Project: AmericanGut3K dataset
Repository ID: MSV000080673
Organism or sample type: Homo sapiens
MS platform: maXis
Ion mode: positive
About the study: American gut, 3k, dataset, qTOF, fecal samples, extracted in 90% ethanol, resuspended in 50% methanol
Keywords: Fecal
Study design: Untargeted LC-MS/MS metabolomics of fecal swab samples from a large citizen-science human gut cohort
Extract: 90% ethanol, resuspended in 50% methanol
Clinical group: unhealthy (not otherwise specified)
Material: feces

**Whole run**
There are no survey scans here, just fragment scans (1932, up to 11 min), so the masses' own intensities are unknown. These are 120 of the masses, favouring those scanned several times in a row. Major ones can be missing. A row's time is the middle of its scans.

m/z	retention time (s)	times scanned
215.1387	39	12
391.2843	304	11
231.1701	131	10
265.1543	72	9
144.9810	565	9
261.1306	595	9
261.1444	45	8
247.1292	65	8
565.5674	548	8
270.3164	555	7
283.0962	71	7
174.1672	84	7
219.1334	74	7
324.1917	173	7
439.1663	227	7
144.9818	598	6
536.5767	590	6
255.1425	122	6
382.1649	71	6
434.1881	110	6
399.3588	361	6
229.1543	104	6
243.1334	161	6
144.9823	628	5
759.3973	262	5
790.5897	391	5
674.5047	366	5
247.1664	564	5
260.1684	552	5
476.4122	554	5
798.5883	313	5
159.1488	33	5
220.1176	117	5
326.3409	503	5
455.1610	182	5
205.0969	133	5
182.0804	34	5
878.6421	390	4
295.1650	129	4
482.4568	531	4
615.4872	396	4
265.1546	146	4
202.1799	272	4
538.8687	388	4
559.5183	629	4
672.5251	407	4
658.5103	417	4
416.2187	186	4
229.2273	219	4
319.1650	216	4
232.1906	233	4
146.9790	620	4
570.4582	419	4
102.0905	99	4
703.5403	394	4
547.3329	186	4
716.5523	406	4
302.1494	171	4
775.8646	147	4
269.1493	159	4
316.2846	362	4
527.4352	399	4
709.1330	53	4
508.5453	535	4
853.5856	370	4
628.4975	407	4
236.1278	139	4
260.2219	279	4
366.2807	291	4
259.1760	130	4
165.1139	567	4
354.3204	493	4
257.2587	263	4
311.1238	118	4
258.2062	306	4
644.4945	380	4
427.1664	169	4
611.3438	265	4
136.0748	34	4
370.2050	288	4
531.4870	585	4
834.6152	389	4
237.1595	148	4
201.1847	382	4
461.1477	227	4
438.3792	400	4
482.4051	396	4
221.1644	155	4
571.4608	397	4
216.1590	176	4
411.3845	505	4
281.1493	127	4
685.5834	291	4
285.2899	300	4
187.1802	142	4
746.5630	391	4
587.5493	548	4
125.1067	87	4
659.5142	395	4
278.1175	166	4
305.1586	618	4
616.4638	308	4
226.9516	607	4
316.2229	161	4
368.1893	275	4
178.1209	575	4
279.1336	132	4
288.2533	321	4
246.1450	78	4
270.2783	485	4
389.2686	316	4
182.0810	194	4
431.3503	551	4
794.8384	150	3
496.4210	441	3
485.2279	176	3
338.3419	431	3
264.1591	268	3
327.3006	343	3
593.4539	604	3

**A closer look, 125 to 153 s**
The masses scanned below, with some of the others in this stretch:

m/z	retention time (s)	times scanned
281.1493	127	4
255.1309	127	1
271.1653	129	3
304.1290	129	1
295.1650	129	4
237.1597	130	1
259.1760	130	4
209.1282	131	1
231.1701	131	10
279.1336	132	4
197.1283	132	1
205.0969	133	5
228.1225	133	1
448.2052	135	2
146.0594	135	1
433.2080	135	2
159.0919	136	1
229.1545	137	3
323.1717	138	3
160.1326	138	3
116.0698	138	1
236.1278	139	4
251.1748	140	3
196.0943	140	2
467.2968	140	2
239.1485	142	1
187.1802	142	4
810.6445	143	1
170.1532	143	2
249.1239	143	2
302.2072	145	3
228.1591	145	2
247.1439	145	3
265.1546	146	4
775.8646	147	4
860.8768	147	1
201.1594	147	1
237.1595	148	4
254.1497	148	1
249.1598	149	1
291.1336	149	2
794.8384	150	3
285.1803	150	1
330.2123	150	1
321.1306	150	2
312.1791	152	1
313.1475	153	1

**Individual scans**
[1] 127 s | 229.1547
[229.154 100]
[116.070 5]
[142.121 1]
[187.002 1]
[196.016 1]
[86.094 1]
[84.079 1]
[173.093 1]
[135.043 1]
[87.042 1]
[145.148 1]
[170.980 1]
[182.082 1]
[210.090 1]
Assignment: Composition C11H21N2O3+; not identified further. A better scan would help confirm this.

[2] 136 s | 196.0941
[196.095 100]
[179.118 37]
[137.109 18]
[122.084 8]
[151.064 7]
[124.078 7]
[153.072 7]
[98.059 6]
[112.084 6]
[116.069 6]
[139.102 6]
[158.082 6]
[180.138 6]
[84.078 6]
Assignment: Tentative composition C8H15NNaO3+. A better scan would help confirm this.

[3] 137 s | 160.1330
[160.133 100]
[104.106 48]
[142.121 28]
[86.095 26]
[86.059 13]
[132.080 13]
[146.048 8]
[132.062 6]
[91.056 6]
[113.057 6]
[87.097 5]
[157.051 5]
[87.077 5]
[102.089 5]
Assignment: Composition C8H18NO2+; not identified further. Confidence 0.99. Likely class: Carboxylic acids and derivatives.
Peak formulas, by exact mass:
- 86.059: C4H8NO+ (C4H10O lost)
- 86.095: C5H12N+ (C3H6O2 lost)
- 104.106: C5H14NO+ (C3H4O lost)
- 142.121: C8H16NO+ (H2O lost)
- 160.133: precursor

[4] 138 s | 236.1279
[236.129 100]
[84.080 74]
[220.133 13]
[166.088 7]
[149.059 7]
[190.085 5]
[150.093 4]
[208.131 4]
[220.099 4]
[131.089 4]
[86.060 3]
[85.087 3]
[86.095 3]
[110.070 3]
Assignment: Likely formula C13H17NO3 ([M+H]+, ion C13H18NO3+). Confidence 0.71.
Peak formulas, by exact mass:
- 84.080: C5H10N+ (C8H8O3 lost)
- 86.060: C4H8NO+ (C9H10O2 lost)
- 149.059: C9H9O2+ (C4H9NO lost)
- 190.085: C11H12NO2+ (C2H6O lost)
- 236.129: precursor

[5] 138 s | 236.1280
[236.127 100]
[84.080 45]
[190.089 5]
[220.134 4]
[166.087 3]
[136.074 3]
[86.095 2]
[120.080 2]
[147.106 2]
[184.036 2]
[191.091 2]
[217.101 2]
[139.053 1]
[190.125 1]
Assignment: Likely formula C13H17NO3 ([M+H]+, ion C13H18NO3+). Confidence 0.73.
Peak formulas, by exact mass:
- 84.080: C5H10N+ (C8H8O3 lost)
- 120.080: C8H10N+ (C5H8O3 lost)
- 236.127: precursor

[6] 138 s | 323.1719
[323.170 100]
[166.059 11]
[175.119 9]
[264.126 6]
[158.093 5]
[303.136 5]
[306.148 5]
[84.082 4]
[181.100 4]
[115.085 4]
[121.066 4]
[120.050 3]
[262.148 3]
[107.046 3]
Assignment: Tentative composition C15H23N4O4+. A better scan would help confirm this.

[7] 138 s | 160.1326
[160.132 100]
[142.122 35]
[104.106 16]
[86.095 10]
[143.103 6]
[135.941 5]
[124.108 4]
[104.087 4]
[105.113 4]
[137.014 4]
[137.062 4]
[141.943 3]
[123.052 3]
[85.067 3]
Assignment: Composition C8H18NO2+; not identified further. Confidence 1.00.
Peak formulas, by exact mass:
- 104.106: C5H14NO+ (C3H4O lost)
- 142.122: C8H16NO+ (H2O lost)
- 160.132: precursor

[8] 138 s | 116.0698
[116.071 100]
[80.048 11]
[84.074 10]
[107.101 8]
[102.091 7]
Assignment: Tentative composition C5H10NO2+. May be an in-source fragment.

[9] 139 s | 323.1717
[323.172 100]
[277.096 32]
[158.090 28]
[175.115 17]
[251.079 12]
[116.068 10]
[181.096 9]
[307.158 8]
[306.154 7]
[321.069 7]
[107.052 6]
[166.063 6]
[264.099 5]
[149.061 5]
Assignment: Tentative composition C15H23N4O4+. A better scan would help confirm this.

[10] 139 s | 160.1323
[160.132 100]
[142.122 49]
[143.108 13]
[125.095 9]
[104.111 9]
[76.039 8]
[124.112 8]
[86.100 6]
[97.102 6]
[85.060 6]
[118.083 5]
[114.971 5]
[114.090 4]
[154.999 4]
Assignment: Composition C8H18NO2+; not identified further. Confidence 0.93.
Peak formulas, by exact mass:
- 76.039: C2H6NO2+ (C6H12 lost)
- 114.090: C6H12NO+ (C2H6O lost)
- 124.112: C8H14N+ (2 H2O lost)
- 142.122: C8H16NO+ (H2O lost)
- 160.132: precursor

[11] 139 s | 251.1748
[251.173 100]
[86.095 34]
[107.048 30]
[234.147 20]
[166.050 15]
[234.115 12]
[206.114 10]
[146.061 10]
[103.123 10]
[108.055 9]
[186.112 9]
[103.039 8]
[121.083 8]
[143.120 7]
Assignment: Likely formula C14H22N2O2 ([M+H]+, ion C14H23N2O2+).

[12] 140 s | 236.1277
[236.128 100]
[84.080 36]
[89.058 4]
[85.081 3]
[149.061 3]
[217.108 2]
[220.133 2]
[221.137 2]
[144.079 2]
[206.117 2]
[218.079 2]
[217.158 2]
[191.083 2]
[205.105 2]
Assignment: Tentative composition C13H18NO3+. Confidence 0.83.
Peak formulas, by exact mass:
- 84.080: C5H10N+ (C8H8O3 lost)
- 206.117: C12H16NO2+ (CH2O lost)
- 236.128: precursor

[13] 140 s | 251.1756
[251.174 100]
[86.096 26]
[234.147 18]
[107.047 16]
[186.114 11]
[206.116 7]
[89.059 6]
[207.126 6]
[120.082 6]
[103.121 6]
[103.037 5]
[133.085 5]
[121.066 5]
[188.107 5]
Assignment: Tentative composition C14H23N2O2+.

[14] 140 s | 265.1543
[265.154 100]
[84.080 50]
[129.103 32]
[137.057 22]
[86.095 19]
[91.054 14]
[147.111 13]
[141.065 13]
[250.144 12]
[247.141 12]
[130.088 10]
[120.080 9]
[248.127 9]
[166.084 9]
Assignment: Likely formula C14H20N2O3 ([M+H]+, ion C14H21N2O3+).

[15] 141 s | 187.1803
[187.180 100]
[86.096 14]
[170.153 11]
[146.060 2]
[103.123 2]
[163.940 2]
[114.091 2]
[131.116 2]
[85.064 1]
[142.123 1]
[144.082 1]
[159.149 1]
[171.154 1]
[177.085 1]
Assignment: Likely formula C10H22N2O ([M+H]+, ion C10H23N2O+). Confidence 0.93. Likely class: Carboximidic acids and derivatives.
Peak formulas, by exact mass:
- 85.064: C5H9O+ (C5H14N2 lost)
- 86.096: C5H12N+ (C5H11NO lost)
- 103.123: C5H15N2+ (C5H8O lost)
- 114.091: C6H12NO+ (C4H11N lost)
- 159.149: C8H19N2O+ (C2H4 lost)
- 170.153: C10H20NO+ (NH3 lost)
- 187.180: precursor

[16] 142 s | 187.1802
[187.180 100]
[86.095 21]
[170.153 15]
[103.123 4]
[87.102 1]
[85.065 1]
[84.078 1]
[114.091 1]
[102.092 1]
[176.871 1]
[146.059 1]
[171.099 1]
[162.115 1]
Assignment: Likely formula C10H22N2O ([M+H]+, ion C10H23N2O+). Confidence 0.98.
Candidates for C10H22N2O [M+H]+, with the chance of each:
- C5:0 Cadaverine, CCCCC(=O)NCCCCCN (in silico) 6%
- N-(5-aminopentyl)-3-methylbutanamide, CC(C)CC(=O)NCCCCCN (in silico) 5%
- none of these 89%
Peak formulas, by exact mass:
- 85.065: C5H9O+ (C5H14N2 lost)
- 86.095: C5H12N+ (C5H11NO lost)
- 103.123: C5H15N2+ (C5H8O lost)
- 114.091: C6H12NO+ (C4H11N lost)
- 170.153: C10H20NO+ (NH3 lost)
- 187.180: precursor

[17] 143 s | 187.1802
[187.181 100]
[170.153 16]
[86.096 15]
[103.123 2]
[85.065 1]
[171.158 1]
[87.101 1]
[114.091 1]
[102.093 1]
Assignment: Likely formula C10H22N2O ([M+H]+, ion C10H23N2O+). Confidence 0.99.
Candidates for C10H22N2O [M+H]+, with the chance of each:
- C5:0 Cadaverine, CCCCC(=O)NCCCCCN (in silico) 6%
- N-(5-aminopentyl)-3-methylbutanamide, CC(C)CC(=O)NCCCCCN (in silico) 5%
- none of these 89%
Peak formulas, by exact mass:
- 85.065: C5H9O+ (C5H14N2 lost)
- 86.096: C5H12N+ (C5H11NO lost)
- 103.123: C5H15N2+ (C5H8O lost)
- 114.091: C6H12NO+ (C4H11N lost)
- 170.153: C10H20NO+ (NH3 lost)
- 187.181: precursor

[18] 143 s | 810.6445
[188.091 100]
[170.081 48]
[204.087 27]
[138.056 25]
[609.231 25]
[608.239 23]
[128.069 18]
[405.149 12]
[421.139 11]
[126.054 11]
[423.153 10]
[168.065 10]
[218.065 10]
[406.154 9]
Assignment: Small ions: 170.081 C8H12NO3+, 168.065 C8H10NO3+.

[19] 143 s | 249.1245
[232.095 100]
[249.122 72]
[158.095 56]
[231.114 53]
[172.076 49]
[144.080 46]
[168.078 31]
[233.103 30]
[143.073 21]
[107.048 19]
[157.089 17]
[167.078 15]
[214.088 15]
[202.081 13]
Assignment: Tentative composition C13H17N2O3+. This ion alone may not settle the call. Confidence 0.75.
Peak formulas, by exact mass:
- 107.048: C7H7O+ (C6H10N2O2 lost)
- 143.073: C10H9N+•
- 144.080: C10H10N+ (C3H7NO3 lost)
- 157.089: C11H11N+•
- 158.095: C11H12N+ (C2H5NO3 lost)
- 168.078: C9H12O3+•
- 232.095: C13H14NO3+ (NH3 lost)
- 233.103: C13H15NO3+•
- 249.122: precursor

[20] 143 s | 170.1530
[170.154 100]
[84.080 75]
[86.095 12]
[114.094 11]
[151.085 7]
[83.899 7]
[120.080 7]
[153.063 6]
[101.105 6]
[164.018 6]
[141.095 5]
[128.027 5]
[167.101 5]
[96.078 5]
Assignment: Comes out with scan 15, and the two masses fit one molecule, C10H22N2O, as [M+H]+ there and [M+H-NH3]+ here. That would make the ion C10H20NO+.
Peak formulas, by exact mass:
- 84.080: C5H10N+ (C5H10O lost)
- 86.095: C5H12N+ (C5H8O lost)
- 170.154: precursor

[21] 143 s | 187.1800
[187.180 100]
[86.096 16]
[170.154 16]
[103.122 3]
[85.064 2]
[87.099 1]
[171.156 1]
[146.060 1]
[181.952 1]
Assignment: Likely formula C10H22N2O ([M+H]+, ion C10H23N2O+). Confidence 0.98.
Candidates for C10H22N2O [M+H]+, with the chance of each:
- C5:0 Cadaverine, CCCCC(=O)NCCCCCN (in silico) 6%
- N-(5-aminopentyl)-3-methylbutanamide, CC(C)CC(=O)NCCCCCN (in silico) 5%
- none of these 89%
Peak formulas, by exact mass:
- 85.064: C5H9O+ (C5H14N2 lost)
- 86.096: C5H12N+ (C5H11NO lost)
- 103.122: C5H15N2+ (C5H8O lost)
- 170.154: C10H20NO+ (NH3 lost)
- 187.180: precursor

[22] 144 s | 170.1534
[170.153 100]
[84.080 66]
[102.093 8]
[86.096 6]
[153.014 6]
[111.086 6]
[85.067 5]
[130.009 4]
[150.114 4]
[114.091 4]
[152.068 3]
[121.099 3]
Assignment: Elutes with scan 15, and the two masses fit one molecule, C10H22N2O, as [M+H]+ there and [M+H-NH3]+ here. That would make the ion C10H20NO+.
Peak formulas, by exact mass:
- 84.080: C5H10N+ (C5H10O lost)
- 86.096: C5H12N+ (C5H8O lost)
- 114.091: C6H12NO+ (C4H8 lost)
- 170.153: precursor

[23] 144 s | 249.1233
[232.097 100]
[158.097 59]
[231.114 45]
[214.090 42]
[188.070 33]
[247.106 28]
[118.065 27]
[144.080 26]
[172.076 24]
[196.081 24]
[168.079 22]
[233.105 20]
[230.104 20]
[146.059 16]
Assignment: Composition C13H17N2O3+; not identified further. Confidence 0.93.
Candidates, with the chance of each:
- 2-amino-3-[2-(2-hydroxyethyl)-1H-indol-3-yl]propanoic acid, NC(Cc1c(CCO)[nH]c2ccccc12)C(=O)O as [M+H]+ 20%
- 2-(4-oxopentyl)isoindole-1,3-dione, CC(=O)CCCN1C(=O)c2ccccc2C1=O as [M+NH4]+ 3%
- none of these 77%
Peak formulas, by exact mass:
- 118.065: C8H8N+ (C5H9NO3 lost)
- 144.080: C10H10N+ (C3H7NO3 lost)
- 146.059: C9H8NO+ (C4H9NO2 lost)
- 158.097: C11H12N+ (C2H5NO3 lost)
- 188.070: C11H10NO2+ (C2H7NO lost)
- 230.104: C13H14N2O2+•
- 232.097: C13H14NO3+ (NH3 lost)
- 233.105: C13H15NO3+•

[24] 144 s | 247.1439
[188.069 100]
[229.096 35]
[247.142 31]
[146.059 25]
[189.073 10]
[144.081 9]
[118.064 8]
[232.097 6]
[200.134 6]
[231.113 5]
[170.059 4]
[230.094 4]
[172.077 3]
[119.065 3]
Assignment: Composition C14H19N2O2+; not identified further. A better scan would help confirm this. Confidence 0.98.
Peak formulas, by exact mass:
- 118.064: C8H8N+ (C6H11NO2 lost)
- 144.081: C10H10N+ (C4H9NO2 lost)
- 146.059: C9H8NO+ (C5H11NO lost)
- 170.059: C11H8NO+
- 188.069: C11H10NO2+ (C3H9N lost)
- 247.142: precursor

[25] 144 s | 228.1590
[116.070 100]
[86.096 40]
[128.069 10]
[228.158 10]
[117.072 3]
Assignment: Composition C12H22NO3+; not identified further. Confidence 0.99.
Candidates for C12H21NO3 [M+H]+, with the chance of each:
- 1-[(2S)-2,3-dimethylpentanoyl]pyrrolidine-2-carboxylic acid, CCC(C)C(C)C(=O)N1CCCC1C(=O)O 6%
- 1-(3,4-dimethylpentanoyl)pyrrolidine-2-carboxylic acid, CC(C)C(C)CC(=O)N1CCCC1C(=O)O 4%
- 1-heptanoylpyrrolidine-2-carboxylic acid, CCCCCCC(=O)N1CCCC1C(=O)O (in silico) 3%
- none of these 87%
Peak formulas, by exact mass:
- 86.096: C5H12N+ (C7H10O3 lost)
- 116.070: C5H10NO2+ (C7H12O lost)
- 128.069: C6H10NO2+ (C6H12O lost)
- 228.158: precursor

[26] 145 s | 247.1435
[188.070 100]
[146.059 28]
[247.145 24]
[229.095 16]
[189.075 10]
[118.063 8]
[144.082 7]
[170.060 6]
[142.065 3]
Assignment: Composition C14H19N2O2+; not identified further. Confidence 1.00.
Peak formulas, by exact mass:
- 146.059: C9H8NO+ (C5H11NO lost)
- 170.060: C11H8NO+
- 188.070: C11H10NO2+ (C3H9N lost)
- 247.145: precursor

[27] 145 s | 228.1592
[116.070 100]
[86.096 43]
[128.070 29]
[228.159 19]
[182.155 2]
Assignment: Likely formula C12H21NO3 ([M+H]+, ion C12H22NO3+). Confidence 0.88.
Peak formulas, by exact mass:
- 86.096: C5H12N+ (C7H10O3 lost)
- 116.070: C5H10NO2+ (C7H12O lost)
- 128.070: C6H10NO2+ (C6H12O lost)
- 228.159: precursor

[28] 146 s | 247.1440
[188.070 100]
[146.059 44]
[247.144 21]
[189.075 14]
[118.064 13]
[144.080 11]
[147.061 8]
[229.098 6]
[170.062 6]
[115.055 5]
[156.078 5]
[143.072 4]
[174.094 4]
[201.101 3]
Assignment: Composition C14H19N2O2+; not identified further. Confidence 1.00.
Peak formulas, by exact mass:
- 115.055: C9H7+ (C5H12N2O2 lost)
- 144.080: C10H10N+ (C4H9NO2 lost)
- 146.059: C9H8NO+ (C5H11NO lost)
- 188.070: C11H10NO2+ (C3H9N lost)
- 247.144: precursor

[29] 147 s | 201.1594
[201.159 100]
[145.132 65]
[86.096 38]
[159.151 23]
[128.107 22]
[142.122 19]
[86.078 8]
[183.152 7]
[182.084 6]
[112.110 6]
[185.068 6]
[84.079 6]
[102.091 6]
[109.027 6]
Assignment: Likely formula C10H20N2O2 ([M+H]+, ion C10H21N2O2+). Confidence 0.97.
Candidates for C10H20N2O2 [M+H]+, with the chance of each:
- CCC(=O)NCCCCCNC(C)=O (in silico) 11%
- none of these 89%
Peak formulas, by exact mass:
- 86.096: C5H12N+ (C5H9NO2 lost)
- 102.091: C5H12NO+ (C5H9NO lost)
- 128.107: C7H14NO+ (C3H7NO lost)
- 142.122: C8H16NO+ (C2H5NO lost)
- 145.132: C7H17N2O+ (C3H4O lost)
- 201.159: precursor

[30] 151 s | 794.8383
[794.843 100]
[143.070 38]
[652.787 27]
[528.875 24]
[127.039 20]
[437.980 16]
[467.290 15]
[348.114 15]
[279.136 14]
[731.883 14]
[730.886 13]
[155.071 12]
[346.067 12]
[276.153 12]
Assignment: Small ions: 143.070 C7H11O3+, 127.039 C6H7O3+.

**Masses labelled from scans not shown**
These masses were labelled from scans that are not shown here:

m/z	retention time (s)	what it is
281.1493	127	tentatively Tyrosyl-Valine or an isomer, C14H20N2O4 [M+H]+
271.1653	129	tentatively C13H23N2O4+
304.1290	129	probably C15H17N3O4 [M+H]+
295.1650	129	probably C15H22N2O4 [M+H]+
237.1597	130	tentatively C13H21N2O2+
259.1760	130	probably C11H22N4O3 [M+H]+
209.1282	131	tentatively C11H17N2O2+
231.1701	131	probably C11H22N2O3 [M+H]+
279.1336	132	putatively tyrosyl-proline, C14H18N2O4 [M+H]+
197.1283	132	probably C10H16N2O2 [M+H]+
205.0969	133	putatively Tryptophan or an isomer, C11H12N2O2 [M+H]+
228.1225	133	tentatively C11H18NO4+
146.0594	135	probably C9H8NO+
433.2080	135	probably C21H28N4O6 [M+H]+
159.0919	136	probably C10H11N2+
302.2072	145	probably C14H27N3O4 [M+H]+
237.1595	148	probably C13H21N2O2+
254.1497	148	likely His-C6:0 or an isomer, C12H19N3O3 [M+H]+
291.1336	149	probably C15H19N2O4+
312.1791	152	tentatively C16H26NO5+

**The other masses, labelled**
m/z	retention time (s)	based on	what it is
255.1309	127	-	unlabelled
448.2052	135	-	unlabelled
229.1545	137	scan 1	probably C11H21N2O3+
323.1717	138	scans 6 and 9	tentatively C15H23N4O4+
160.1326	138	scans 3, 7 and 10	C8H18NO2+
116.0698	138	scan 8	tentatively C5H10NO2+
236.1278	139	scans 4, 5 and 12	probably C13H17NO3 [M+H]+
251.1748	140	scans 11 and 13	probably C14H22N2O2 [M+H]+
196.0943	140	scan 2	tentatively C8H15NNaO3+
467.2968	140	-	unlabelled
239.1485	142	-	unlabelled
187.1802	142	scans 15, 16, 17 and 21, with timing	probably [M+NH4]+ of the molecule that gives 170.1532 (C10H19NO)
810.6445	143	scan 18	unlabelled
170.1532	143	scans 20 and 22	probably C10H19NO [M+H]+
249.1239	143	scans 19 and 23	tentatively C13H17N2O3+
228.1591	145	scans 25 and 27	probably C12H21NO3 [M+H]+
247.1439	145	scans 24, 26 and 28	probably C14H19N2O2+
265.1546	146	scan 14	probably C14H20N2O3 [M+H]+
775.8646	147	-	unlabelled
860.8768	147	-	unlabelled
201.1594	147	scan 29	probably C10H20N2O2 [M+H]+
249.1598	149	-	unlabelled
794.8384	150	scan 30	unlabelled
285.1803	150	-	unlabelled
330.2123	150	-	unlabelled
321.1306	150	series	probably an ethoxylated polymer, one of a series with steps of C2H4O
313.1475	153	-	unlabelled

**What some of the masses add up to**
- At 143 s, 2 masses probably come from one molecule, C10H19NO: 170.1532 [M+H]+ and 187.1802 [M+NH4]+.